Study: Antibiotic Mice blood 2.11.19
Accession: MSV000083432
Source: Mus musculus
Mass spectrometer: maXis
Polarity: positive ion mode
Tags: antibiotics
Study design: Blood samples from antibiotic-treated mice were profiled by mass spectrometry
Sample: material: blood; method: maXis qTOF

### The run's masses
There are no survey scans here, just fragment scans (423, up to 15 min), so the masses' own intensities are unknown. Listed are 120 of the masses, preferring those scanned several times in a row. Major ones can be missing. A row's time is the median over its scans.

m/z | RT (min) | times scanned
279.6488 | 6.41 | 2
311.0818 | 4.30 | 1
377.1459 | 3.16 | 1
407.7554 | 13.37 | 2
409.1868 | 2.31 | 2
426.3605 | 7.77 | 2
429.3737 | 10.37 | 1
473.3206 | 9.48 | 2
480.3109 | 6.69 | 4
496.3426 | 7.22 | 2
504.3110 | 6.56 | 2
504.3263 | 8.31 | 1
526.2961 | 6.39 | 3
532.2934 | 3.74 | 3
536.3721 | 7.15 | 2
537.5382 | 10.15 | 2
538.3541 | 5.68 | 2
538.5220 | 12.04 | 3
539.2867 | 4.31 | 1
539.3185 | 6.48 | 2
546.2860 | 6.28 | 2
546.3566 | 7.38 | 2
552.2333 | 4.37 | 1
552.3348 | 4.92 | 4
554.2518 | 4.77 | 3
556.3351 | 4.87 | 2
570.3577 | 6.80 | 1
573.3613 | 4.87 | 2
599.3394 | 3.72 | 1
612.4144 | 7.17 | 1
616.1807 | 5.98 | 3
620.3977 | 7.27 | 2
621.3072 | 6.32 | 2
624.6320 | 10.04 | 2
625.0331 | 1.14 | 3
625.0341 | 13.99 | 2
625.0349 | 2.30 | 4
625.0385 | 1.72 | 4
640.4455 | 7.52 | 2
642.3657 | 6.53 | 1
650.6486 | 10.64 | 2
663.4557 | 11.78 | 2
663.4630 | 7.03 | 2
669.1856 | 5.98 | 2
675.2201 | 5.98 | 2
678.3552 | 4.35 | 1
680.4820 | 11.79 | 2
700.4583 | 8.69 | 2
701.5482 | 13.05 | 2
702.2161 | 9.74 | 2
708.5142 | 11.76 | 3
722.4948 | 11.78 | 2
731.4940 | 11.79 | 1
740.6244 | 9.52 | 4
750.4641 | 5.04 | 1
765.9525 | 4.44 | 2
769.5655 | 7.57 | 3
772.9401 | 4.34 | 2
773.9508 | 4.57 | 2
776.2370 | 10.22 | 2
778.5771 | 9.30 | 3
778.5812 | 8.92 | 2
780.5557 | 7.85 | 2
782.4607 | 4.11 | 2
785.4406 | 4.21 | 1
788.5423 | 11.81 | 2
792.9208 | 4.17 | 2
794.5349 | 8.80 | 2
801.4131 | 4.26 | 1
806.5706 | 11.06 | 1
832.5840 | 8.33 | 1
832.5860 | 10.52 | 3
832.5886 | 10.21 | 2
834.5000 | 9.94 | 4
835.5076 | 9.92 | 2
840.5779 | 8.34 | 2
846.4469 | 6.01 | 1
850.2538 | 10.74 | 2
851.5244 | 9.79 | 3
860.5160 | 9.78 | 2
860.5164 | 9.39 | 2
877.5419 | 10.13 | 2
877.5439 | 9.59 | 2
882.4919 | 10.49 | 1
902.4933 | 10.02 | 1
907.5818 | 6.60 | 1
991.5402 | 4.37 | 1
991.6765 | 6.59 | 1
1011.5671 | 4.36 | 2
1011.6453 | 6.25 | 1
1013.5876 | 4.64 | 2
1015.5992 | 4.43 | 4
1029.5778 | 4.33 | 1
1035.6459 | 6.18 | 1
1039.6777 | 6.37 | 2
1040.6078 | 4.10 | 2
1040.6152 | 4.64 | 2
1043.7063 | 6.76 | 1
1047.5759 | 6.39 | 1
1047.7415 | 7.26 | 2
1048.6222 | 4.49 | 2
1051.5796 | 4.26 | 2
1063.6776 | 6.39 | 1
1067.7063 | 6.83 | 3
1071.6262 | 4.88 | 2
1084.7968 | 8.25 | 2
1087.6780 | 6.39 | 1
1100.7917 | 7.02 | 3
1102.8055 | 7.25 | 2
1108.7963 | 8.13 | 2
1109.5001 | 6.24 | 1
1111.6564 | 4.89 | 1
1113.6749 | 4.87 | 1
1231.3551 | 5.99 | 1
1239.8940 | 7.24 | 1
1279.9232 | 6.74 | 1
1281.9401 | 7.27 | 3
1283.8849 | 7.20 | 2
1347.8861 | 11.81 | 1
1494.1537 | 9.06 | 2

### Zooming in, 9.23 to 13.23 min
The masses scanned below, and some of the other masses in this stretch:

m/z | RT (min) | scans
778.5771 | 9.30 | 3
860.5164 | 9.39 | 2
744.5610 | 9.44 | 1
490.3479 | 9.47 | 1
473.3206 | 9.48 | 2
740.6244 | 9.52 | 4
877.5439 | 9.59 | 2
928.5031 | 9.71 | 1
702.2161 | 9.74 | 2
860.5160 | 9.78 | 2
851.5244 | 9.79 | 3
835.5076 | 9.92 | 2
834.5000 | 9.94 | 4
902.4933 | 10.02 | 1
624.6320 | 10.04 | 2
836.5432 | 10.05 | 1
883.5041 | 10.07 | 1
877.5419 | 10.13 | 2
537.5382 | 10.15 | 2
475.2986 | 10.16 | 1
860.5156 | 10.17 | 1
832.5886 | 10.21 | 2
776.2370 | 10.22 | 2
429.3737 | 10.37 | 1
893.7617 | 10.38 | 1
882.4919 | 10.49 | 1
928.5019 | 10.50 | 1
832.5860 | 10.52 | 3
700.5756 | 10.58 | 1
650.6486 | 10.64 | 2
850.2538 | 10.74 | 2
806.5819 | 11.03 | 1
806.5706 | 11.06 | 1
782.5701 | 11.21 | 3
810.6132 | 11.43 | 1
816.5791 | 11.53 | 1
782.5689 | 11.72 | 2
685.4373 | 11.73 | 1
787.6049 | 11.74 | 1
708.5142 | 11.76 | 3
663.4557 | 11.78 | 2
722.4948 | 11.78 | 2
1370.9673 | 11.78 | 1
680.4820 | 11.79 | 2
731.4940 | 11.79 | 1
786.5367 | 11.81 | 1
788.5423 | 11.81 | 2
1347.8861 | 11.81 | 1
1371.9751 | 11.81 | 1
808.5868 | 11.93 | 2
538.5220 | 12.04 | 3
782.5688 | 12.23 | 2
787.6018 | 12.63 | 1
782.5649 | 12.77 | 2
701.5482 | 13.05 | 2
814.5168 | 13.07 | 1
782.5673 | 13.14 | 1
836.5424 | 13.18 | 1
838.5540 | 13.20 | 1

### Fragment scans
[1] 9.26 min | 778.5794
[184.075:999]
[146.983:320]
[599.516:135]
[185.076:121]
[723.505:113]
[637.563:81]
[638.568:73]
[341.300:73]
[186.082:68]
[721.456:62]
Best ion formula, uncertain: C45H81NO7P+. Class: Glycerophospholipids.

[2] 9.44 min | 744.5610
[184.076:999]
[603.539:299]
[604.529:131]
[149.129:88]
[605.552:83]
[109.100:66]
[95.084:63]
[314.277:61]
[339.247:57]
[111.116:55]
Best ion formula, uncertain: C41H79NO8P+. Class: Glycerophospholipids.
Assigned peaks: 95.084 C7H11+ | 109.100 C8H13+ | 111.116 C8H15+ | 603.539 C39H71O4+ | 604.529 C38H70NO4+ | 605.552 C39H73O4+

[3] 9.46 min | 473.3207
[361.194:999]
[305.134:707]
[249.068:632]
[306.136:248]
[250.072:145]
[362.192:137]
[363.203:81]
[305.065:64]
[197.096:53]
C29H46O3P+; most likely C29H45O3P as [M+H]+. No structure assigned. Class: Benzene and substituted derivatives.
Assigned peaks: 249.068 C13H14O3P+ | 361.194 C21H30O3P+
Candidates for C29H45O3P [M+H]+, with the chance of each: CC(C)(C)c1ccc(OP(C)(=O)Oc2ccc(C(C)(C)C)cc2C(C)(C)C)c(C(C)(C)C)c1, p=0.25 | bis(2,4-ditert-butylphenyl) methyl phosphite, COP(Oc1ccc(C(C)(C)C)cc1C(C)(C)C)Oc1ccc(C(C)(C)C)cc1C(C)(C)C, p=0.14 | Cc1cc(C(C)(C)C)c(OP(O)Oc2ccc(C(C)(C)C)cc2C(C)(C)C)c(C(C)(C)C)c1, p=0.11 | not listed, p=0.50

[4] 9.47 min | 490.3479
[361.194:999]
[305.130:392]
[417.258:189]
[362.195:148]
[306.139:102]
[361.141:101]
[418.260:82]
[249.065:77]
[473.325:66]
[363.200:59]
Elutes with scan 3, and the two masses fit one molecule, C29H45O3P, as [M+H]+ there and [M+NH4]+ here. So this ion is probably C29H49NO3P+.
Assigned peaks: 305.130 C17H22O3P+ | 361.194 C21H30O3P+ | 417.258 C25H38O3P+
Candidates for C29H45O3P [M+NH4]+, with the chance of each: CC(C)(C)c1ccc(OP(C)(=O)Oc2ccc(C(C)(C)C)cc2C(C)(C)C)c(C(C)(C)C)c1, p=0.24 | bis(2,4-ditert-butylphenyl) methyl phosphite, COP(Oc1ccc(C(C)(C)C)cc1C(C)(C)C)Oc1ccc(C(C)(C)C)cc1C(C)(C)C, p=0.07 | not listed, p=0.69

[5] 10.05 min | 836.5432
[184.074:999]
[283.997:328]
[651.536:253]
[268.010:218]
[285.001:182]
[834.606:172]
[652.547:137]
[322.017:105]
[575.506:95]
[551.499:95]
Likely the lipid PS 40:6 (C46H78NO10P, [M+H]+).
Assigned peaks: 283.997 C10H7NO7P+ | 575.506 C37H67O4+

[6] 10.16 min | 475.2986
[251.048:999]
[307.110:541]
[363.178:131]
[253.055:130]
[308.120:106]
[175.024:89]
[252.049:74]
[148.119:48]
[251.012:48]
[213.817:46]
C28H44O4P+; most likely C28H43O4P as [M+H]+. No structure assigned. This scan alone may not settle the call.
Assigned peaks: 307.110 C16H20O4P+

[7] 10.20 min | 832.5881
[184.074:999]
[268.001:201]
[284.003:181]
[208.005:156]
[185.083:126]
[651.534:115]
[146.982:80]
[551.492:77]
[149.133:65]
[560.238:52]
C48H83NO8P+; most likely C48H82NO8P as [M+H]+. No structure assigned. Class: Glycerophospholipids.
Assigned peaks: 149.133 C11H17+ | 185.083 C9H13O4+ | 268.001 C10H7NO6P+

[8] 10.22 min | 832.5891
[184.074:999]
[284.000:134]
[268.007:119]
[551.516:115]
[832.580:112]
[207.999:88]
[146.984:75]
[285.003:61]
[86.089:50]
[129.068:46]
C48H83NO8P+; most likely C48H82NO8P as [M+H]+. No structure assigned. Class: Glycerophospholipids.
Assigned peaks: 146.984 C4H4O4P+ | 207.999 C5H7NO6P+ | 551.516 C39H67O+ | 832.580 C48H83NO8P+ (precursor)

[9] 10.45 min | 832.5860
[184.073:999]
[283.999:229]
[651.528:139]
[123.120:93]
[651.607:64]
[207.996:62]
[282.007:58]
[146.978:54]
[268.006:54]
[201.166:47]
C48H83NO8P+; most likely C48H82NO8P as [M+H]+. No structure assigned. Class: Glycerophospholipids.
Assigned peaks: 651.607 C45H79O2+

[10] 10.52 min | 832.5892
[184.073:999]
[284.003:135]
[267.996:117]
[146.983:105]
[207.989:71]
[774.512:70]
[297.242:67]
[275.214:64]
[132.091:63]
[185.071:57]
Best ion formula, uncertain: C48H83NO8P+.
Assigned peaks: 297.242 C18H33O3+ | 774.512 C44H73NO8P+

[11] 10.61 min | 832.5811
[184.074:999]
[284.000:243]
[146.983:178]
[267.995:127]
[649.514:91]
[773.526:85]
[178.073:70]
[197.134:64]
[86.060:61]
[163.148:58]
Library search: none. No formula scored well. Small ions: 163.148 C12H19+, 86.060 C4H8NO+.

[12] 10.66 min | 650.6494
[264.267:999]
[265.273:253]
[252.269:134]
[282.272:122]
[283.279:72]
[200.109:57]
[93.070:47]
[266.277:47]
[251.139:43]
A weak lead: Cer 42:1;O2, C42H83NO3, [M+H]+. This scan alone may not settle the call.
Assigned peaks: 93.070 C7H9+ | 252.269 C17H34N+ | 264.267 C18H34N+

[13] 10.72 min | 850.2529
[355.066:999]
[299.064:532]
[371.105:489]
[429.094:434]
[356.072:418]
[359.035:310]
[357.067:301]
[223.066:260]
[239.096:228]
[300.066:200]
Likely siloxane background ion. This scan alone may not settle the call.

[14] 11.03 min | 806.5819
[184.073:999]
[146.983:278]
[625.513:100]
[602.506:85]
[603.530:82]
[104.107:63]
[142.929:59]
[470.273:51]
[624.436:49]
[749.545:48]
C46H81NO8P+; most likely C46H80NO8P as [M+H]+. No structure assigned. Class: Glycerophospholipids.
Assigned peaks: 104.107 C5H14NO+ | 624.436 C35H63NO6P+ | 749.545 C44H78O7P+

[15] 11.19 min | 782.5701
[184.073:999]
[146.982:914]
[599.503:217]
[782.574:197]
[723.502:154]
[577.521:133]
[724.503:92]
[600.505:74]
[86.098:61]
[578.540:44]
Ion formula C42H82NNaO8P+; adduct and structure open. Class: Glycerophospholipids.
Assigned peaks: 146.982 C2H5NaO4P+ | 782.574 C42H82NNaO8P+ (precursor)

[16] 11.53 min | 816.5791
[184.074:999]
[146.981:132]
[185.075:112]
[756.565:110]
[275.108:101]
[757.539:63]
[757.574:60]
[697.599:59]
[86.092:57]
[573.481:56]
Likely the lipid PC 36:3;O2 (C44H82NO10P, [M+H]+).
Assigned peaks: 275.108 C19H15O2+ | 697.599 C42H81O7+ | 757.539 C42H78O9P+ | 757.574 C43H82O8P+

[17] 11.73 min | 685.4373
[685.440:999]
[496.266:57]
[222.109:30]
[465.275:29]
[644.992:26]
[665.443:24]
Best ion formula, uncertain: C42H63NaO4P+. Another ion of the same compound would help confirm this.

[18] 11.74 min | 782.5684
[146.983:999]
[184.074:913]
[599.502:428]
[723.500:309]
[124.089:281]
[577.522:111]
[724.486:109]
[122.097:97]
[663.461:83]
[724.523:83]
Ion formula C42H82NNaO8P+; adduct and structure open. Class: Glycerophospholipids.
Assigned peaks: 122.097 C8H12N+ | 723.500 C39H73NaO8P+ | 724.486 C38H72NNaO8P+

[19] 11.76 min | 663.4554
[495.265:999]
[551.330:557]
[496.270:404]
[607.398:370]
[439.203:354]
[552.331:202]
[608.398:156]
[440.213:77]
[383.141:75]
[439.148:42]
Level 2: Tris(2,4-di-tert-butylphenyl)phosphate | C42H63O4P | [M+H]+ | CC(C)(C)c1ccc(OP(=O)(Oc2ccc(C(C)(C)C)cc2C(C)(C)C)Oc2ccc(C(C)(C)C)cc2C(C)(C)C)c(C(C)(C)C)c1. Belongs to Organic phosphoric acids and derivatives.
Assigned peaks: 383.141 C22H24O4P+ | 439.203 C26H32O4P+ | 495.265 C30H40O4P+ | 551.330 C34H48O4P+

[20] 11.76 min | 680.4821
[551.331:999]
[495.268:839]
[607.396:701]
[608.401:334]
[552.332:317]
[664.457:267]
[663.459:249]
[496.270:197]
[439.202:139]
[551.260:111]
Appears at about the same time as scan 19, and together they fit one molecule, C42H63O4P, as [M+H]+ there and [M+NH4]+ here. Likely Tris(2,4-di-tert-butylphenyl)phosphate, CC(C)(C)c1ccc(OP(=O)(Oc2ccc(C(C)(C)C)cc2C(C)(C)C)Oc2ccc(C(C)(C)C)cc2C(C)(C)C)c(C(C)(C)C)c1 (C42H63O4P, [M+NH4]+). Class: Organic phosphoric acids and derivatives.
Assigned peaks: 439.202 C26H32O4P+ | 495.268 C30H40O4P+ | 551.331 C34H48O4P+ | 607.396 C38H56O4P+ | 663.459 C42H64O4P+
Candidates for C42H63O4P [M+NH4]+, with the chance of each: Tris(2,4-di-tert-butylphenyl)phosphate, CC(C)(C)c1ccc(OP(=O)(Oc2ccc(C(C)(C)C)cc2C(C)(C)C)Oc2ccc(C(C)(C)C)cc2C(C)(C)C)c(C(C)(C)C)c1, p=0.79 | not listed, p=0.21

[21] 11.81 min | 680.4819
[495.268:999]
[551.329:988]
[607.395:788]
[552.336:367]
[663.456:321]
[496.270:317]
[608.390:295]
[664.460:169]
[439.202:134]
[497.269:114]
Appears at about the same time as scan 19, and together they fit one molecule, C42H63O4P, as [M+H]+ there and [M+NH4]+ here. That would make the ion C42H67NO4P+.
Assigned peaks: 439.202 C26H32O4P+ | 495.268 C30H40O4P+ | 551.329 C34H48O4P+ | 607.395 C38H56O4P+ | 608.390 C37H55NO4P+ | 663.456 C42H64O4P+

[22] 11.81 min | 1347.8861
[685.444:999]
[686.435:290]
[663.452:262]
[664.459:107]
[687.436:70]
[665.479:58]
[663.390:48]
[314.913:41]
Comes out with scan 19, and the two masses fit one molecule, C42H63O4P, as [M+H]+ there and [2M+Na]+ here. That would make the ion C84H126NaO8P2+.

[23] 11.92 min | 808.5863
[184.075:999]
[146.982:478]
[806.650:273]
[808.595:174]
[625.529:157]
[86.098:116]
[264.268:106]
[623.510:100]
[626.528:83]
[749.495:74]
Best ion formula, uncertain: C46H83NO8P+. Class: Glycerophospholipids.
Assigned peaks: 264.268 C18H34N+ | 625.529 C38H74O4P+ | 808.595 C46H83NO8P+ (precursor)

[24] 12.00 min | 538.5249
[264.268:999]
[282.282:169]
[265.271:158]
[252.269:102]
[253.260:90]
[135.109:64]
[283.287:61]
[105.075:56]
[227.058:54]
Lipid: Cer 18:1;O2/16:0 (C34H67NO3, [M+H]+).
Assigned peaks: 252.269 C17H34N+ | 264.268 C18H34N+

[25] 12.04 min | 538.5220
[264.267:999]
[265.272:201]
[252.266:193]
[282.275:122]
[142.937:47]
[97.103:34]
Likely the lipid Cer 34:1;O2 (C34H67NO3, [M+H]+). This scan alone may not settle the call.
Assigned peaks: 264.267 C18H34N+

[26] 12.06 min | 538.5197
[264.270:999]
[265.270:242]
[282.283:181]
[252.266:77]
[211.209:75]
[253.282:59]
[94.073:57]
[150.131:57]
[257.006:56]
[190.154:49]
Likely the lipid Cer 34:1;O2 (C34H67NO3, [M+H]+). This scan alone may not settle the call.
Assigned peaks: 264.270 C18H34N+

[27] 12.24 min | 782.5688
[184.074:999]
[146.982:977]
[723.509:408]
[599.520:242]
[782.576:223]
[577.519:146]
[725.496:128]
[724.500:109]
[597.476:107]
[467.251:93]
Best ion formula, uncertain: C42H82NNaO8P+. Class: Glycerophospholipids.
Assigned peaks: 146.982 C2H5NaO4P+ | 467.251 C23H41NaO6P+ | 782.576 C42H82NNaO8P+ (precursor)

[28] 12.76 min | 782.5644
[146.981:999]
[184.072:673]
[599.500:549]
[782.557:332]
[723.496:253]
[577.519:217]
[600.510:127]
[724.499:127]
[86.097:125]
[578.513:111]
Lipid PC 34:1 (C42H82NO8P, [M+Na]+); chains and positions are not fixed.
Assigned peaks: 86.097 C5H12N+ | 146.981 C2H5NaO4P+ | 723.496 C39H73NaO8P+

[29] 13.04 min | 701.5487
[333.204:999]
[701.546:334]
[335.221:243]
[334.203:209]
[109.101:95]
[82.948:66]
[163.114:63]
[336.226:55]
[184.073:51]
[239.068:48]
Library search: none. Ranked ion formulas (unconfirmed): C42H73N2O6+ 0.09.

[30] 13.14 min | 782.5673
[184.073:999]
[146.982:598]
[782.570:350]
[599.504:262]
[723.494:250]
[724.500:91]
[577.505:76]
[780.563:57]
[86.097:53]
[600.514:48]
Ion formula C42H82NNaO8P+; adduct and structure open. Class: Glycerophospholipids.
Assigned peaks: 86.097 C5H12N+ | 146.982 C2H5NaO4P+ | 723.494 C39H73NaO8P+

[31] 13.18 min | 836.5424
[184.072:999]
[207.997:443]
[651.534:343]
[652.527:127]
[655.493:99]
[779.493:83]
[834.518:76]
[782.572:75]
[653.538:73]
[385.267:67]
C46H79NO10P+; most likely C46H78NO10P as [M+H]+. No structure assigned. Class: Glycerophospholipids.
Assigned peaks: 779.493 C43H72O10P+

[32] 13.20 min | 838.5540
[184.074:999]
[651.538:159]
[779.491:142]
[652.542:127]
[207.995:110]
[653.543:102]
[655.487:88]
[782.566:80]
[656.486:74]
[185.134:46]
A weak lead: PS 40:6, C46H78NO10P, [M+H]+. The selected precursor is its M+2 isotope peak.

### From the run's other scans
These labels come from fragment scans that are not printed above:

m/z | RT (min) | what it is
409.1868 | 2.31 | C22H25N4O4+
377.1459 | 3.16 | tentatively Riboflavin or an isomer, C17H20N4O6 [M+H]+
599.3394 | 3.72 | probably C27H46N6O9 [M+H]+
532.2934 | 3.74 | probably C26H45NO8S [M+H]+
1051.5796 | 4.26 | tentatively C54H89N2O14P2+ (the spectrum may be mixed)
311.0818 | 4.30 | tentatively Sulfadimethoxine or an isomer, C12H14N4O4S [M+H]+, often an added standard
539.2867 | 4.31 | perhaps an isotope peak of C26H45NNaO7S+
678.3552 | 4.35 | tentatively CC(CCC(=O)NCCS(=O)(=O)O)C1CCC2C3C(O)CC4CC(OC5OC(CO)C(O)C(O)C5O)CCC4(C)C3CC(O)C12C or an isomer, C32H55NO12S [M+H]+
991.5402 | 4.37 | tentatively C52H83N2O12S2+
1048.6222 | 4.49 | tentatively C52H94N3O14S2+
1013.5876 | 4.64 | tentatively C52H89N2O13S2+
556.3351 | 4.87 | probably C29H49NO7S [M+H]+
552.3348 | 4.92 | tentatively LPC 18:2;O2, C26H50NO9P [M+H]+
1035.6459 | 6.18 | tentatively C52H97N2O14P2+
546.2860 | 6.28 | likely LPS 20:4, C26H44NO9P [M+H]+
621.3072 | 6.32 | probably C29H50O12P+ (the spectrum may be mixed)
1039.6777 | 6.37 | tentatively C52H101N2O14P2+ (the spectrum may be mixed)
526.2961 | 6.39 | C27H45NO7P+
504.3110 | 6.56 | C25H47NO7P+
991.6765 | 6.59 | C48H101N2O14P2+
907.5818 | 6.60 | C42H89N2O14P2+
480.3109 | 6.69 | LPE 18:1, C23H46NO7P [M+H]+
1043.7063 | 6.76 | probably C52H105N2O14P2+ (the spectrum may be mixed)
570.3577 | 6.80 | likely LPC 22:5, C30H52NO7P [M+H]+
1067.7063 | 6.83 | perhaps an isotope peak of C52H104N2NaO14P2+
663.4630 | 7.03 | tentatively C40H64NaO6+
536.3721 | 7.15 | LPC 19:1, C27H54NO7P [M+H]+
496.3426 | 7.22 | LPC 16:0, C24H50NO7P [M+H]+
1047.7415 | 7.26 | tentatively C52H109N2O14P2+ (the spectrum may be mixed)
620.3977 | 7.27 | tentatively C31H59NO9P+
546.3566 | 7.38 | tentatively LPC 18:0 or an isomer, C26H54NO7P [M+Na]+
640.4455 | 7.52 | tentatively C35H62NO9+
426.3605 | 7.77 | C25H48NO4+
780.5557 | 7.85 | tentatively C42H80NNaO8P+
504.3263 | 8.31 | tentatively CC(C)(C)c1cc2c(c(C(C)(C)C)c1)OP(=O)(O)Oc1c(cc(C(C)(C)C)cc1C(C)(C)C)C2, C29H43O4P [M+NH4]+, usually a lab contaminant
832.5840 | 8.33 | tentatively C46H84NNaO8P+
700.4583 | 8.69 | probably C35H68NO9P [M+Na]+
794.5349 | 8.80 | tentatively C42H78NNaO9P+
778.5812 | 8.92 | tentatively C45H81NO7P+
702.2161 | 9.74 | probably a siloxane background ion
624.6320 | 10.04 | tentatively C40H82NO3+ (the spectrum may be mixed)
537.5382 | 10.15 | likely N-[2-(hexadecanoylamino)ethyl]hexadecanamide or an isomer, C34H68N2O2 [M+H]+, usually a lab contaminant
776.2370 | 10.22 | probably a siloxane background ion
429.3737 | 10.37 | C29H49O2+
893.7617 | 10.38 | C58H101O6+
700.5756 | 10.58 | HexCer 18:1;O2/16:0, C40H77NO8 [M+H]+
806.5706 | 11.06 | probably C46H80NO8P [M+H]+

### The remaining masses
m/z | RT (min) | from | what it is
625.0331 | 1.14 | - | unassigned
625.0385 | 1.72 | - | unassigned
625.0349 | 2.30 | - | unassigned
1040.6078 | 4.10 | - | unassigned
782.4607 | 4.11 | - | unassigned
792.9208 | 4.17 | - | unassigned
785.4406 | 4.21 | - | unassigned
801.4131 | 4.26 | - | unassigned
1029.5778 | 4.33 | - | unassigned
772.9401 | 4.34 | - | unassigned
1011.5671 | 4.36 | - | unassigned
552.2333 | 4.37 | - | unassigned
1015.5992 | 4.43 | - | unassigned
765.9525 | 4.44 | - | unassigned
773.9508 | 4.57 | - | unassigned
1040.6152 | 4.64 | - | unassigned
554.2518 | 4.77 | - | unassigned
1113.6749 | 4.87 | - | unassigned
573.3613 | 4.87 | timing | probably [M+NH4]+ of the molecule that gives 556.3351 (C29H49NO7S)
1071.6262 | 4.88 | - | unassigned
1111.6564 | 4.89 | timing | probably [2M+H]+ of the molecule that gives 556.3351 (C29H49NO7S)
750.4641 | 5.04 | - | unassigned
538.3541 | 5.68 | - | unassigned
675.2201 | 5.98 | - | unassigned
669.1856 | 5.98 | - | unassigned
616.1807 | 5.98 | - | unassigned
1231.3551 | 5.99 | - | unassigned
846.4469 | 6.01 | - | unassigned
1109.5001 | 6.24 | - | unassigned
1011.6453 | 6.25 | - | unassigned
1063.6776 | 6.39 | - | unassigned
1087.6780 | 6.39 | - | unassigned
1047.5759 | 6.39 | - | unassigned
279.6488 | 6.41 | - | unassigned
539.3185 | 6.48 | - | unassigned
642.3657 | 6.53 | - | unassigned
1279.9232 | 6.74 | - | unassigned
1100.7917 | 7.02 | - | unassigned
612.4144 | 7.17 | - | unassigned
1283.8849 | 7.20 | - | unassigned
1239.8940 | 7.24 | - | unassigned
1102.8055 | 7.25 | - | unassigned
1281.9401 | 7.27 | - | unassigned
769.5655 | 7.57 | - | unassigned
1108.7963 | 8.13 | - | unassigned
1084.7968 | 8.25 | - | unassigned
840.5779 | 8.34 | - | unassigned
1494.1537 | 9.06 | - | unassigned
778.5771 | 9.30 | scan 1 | tentatively C45H81NO7P+
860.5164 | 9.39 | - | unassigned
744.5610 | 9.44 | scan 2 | tentatively C41H79NO8P+
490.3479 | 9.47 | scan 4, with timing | probably [M+NH4]+ of the molecule that gives 473.3206 (C29H45O3P)
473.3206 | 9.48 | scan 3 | probably C29H45O3P [M+H]+
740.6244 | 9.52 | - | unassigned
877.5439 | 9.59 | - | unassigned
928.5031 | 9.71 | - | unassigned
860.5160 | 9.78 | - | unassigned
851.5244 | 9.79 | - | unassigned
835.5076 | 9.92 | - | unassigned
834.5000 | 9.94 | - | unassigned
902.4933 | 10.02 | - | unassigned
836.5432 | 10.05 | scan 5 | likely PS 40:6, C46H78NO10P [M+H]+
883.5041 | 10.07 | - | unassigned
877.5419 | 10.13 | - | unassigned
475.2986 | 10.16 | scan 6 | probably C28H43O4P [M+H]+
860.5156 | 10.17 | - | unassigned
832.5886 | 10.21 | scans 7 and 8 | probably C48H82NO8P [M+H]+
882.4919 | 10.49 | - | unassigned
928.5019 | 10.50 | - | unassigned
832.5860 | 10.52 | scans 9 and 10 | probably C48H82NO8P [M+H]+
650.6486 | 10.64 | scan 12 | tentatively Cer 42:1;O2, C42H83NO3 [M+H]+
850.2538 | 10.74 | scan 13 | probably a siloxane background ion
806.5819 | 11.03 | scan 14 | probably C46H80NO8P [M+H]+
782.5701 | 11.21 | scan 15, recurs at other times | C42H82NNaO8P+ (perhaps background, or a peak's tail)
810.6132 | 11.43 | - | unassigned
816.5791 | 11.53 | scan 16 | likely PC 36:3;O2, C44H82NO10P [M+H]+
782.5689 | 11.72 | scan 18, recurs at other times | C42H82NNaO8P+ (perhaps background, or a peak's tail)
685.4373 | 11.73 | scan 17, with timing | probably [M+Na]+ of the molecule that gives 663.4557 (putatively Tris(2,4-di-tert-butylphenyl)phosphate), usually a lab contaminant
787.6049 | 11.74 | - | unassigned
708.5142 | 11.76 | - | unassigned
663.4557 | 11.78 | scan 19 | putatively Tris(2,4-di-tert-butylphenyl)phosphate, C42H63O4P [M+H]+, usually a lab contaminant
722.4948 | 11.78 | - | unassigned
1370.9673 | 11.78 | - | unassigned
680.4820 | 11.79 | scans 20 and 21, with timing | probably [M+NH4]+ of the molecule that gives 663.4557 (putatively Tris(2,4-di-tert-butylphenyl)phosphate), usually a lab contaminant
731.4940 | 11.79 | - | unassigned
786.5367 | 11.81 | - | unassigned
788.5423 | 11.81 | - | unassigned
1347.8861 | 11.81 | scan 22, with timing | probably [2M+Na]+ of the molecule that gives 663.4557 (putatively Tris(2,4-di-tert-butylphenyl)phosphate), usually a lab contaminant
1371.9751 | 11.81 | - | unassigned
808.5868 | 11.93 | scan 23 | tentatively C46H83NO8P+
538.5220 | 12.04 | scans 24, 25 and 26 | Cer 18:1;O2/16:0, C34H67NO3 [M+H]+
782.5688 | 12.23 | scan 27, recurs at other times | tentatively C42H82NNaO8P+ (perhaps background, or a peak's tail)
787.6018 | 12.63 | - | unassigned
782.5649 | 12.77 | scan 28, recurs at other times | PC 34:1, C42H82NO8P [M+Na]+ (perhaps background, or a peak's tail)
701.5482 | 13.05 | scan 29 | unassigned
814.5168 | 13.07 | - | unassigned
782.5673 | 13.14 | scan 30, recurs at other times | C42H82NNaO8P+ (perhaps background, or a peak's tail)
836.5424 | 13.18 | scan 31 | probably C46H78NO10P [M+H]+
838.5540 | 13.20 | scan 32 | perhaps an isotope peak of C46H79NO10P+
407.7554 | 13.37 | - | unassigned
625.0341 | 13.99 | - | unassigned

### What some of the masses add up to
- At 4.87 min, 3 masses probably come from one molecule, C29H49NO7S: 556.3351 [M+H]+, 573.3613 [M+NH4]+ and 1111.6564 [2M+H]+.
- At 9.48 min, 2 masses probably come from one molecule, C29H45O3P: 473.3206 [M+H]+ and 490.3479 [M+NH4]+.
- At 11.78 min, 4 masses probably come from one molecule, putatively Tris(2,4-di-tert-butylphenyl)phosphate (C42H63O4P), usually a lab contaminant: 663.4557 [M+H]+, 685.4373 [M+Na]+, 680.4820 [M+NH4]+ and 1347.8861 [2M+Na]+.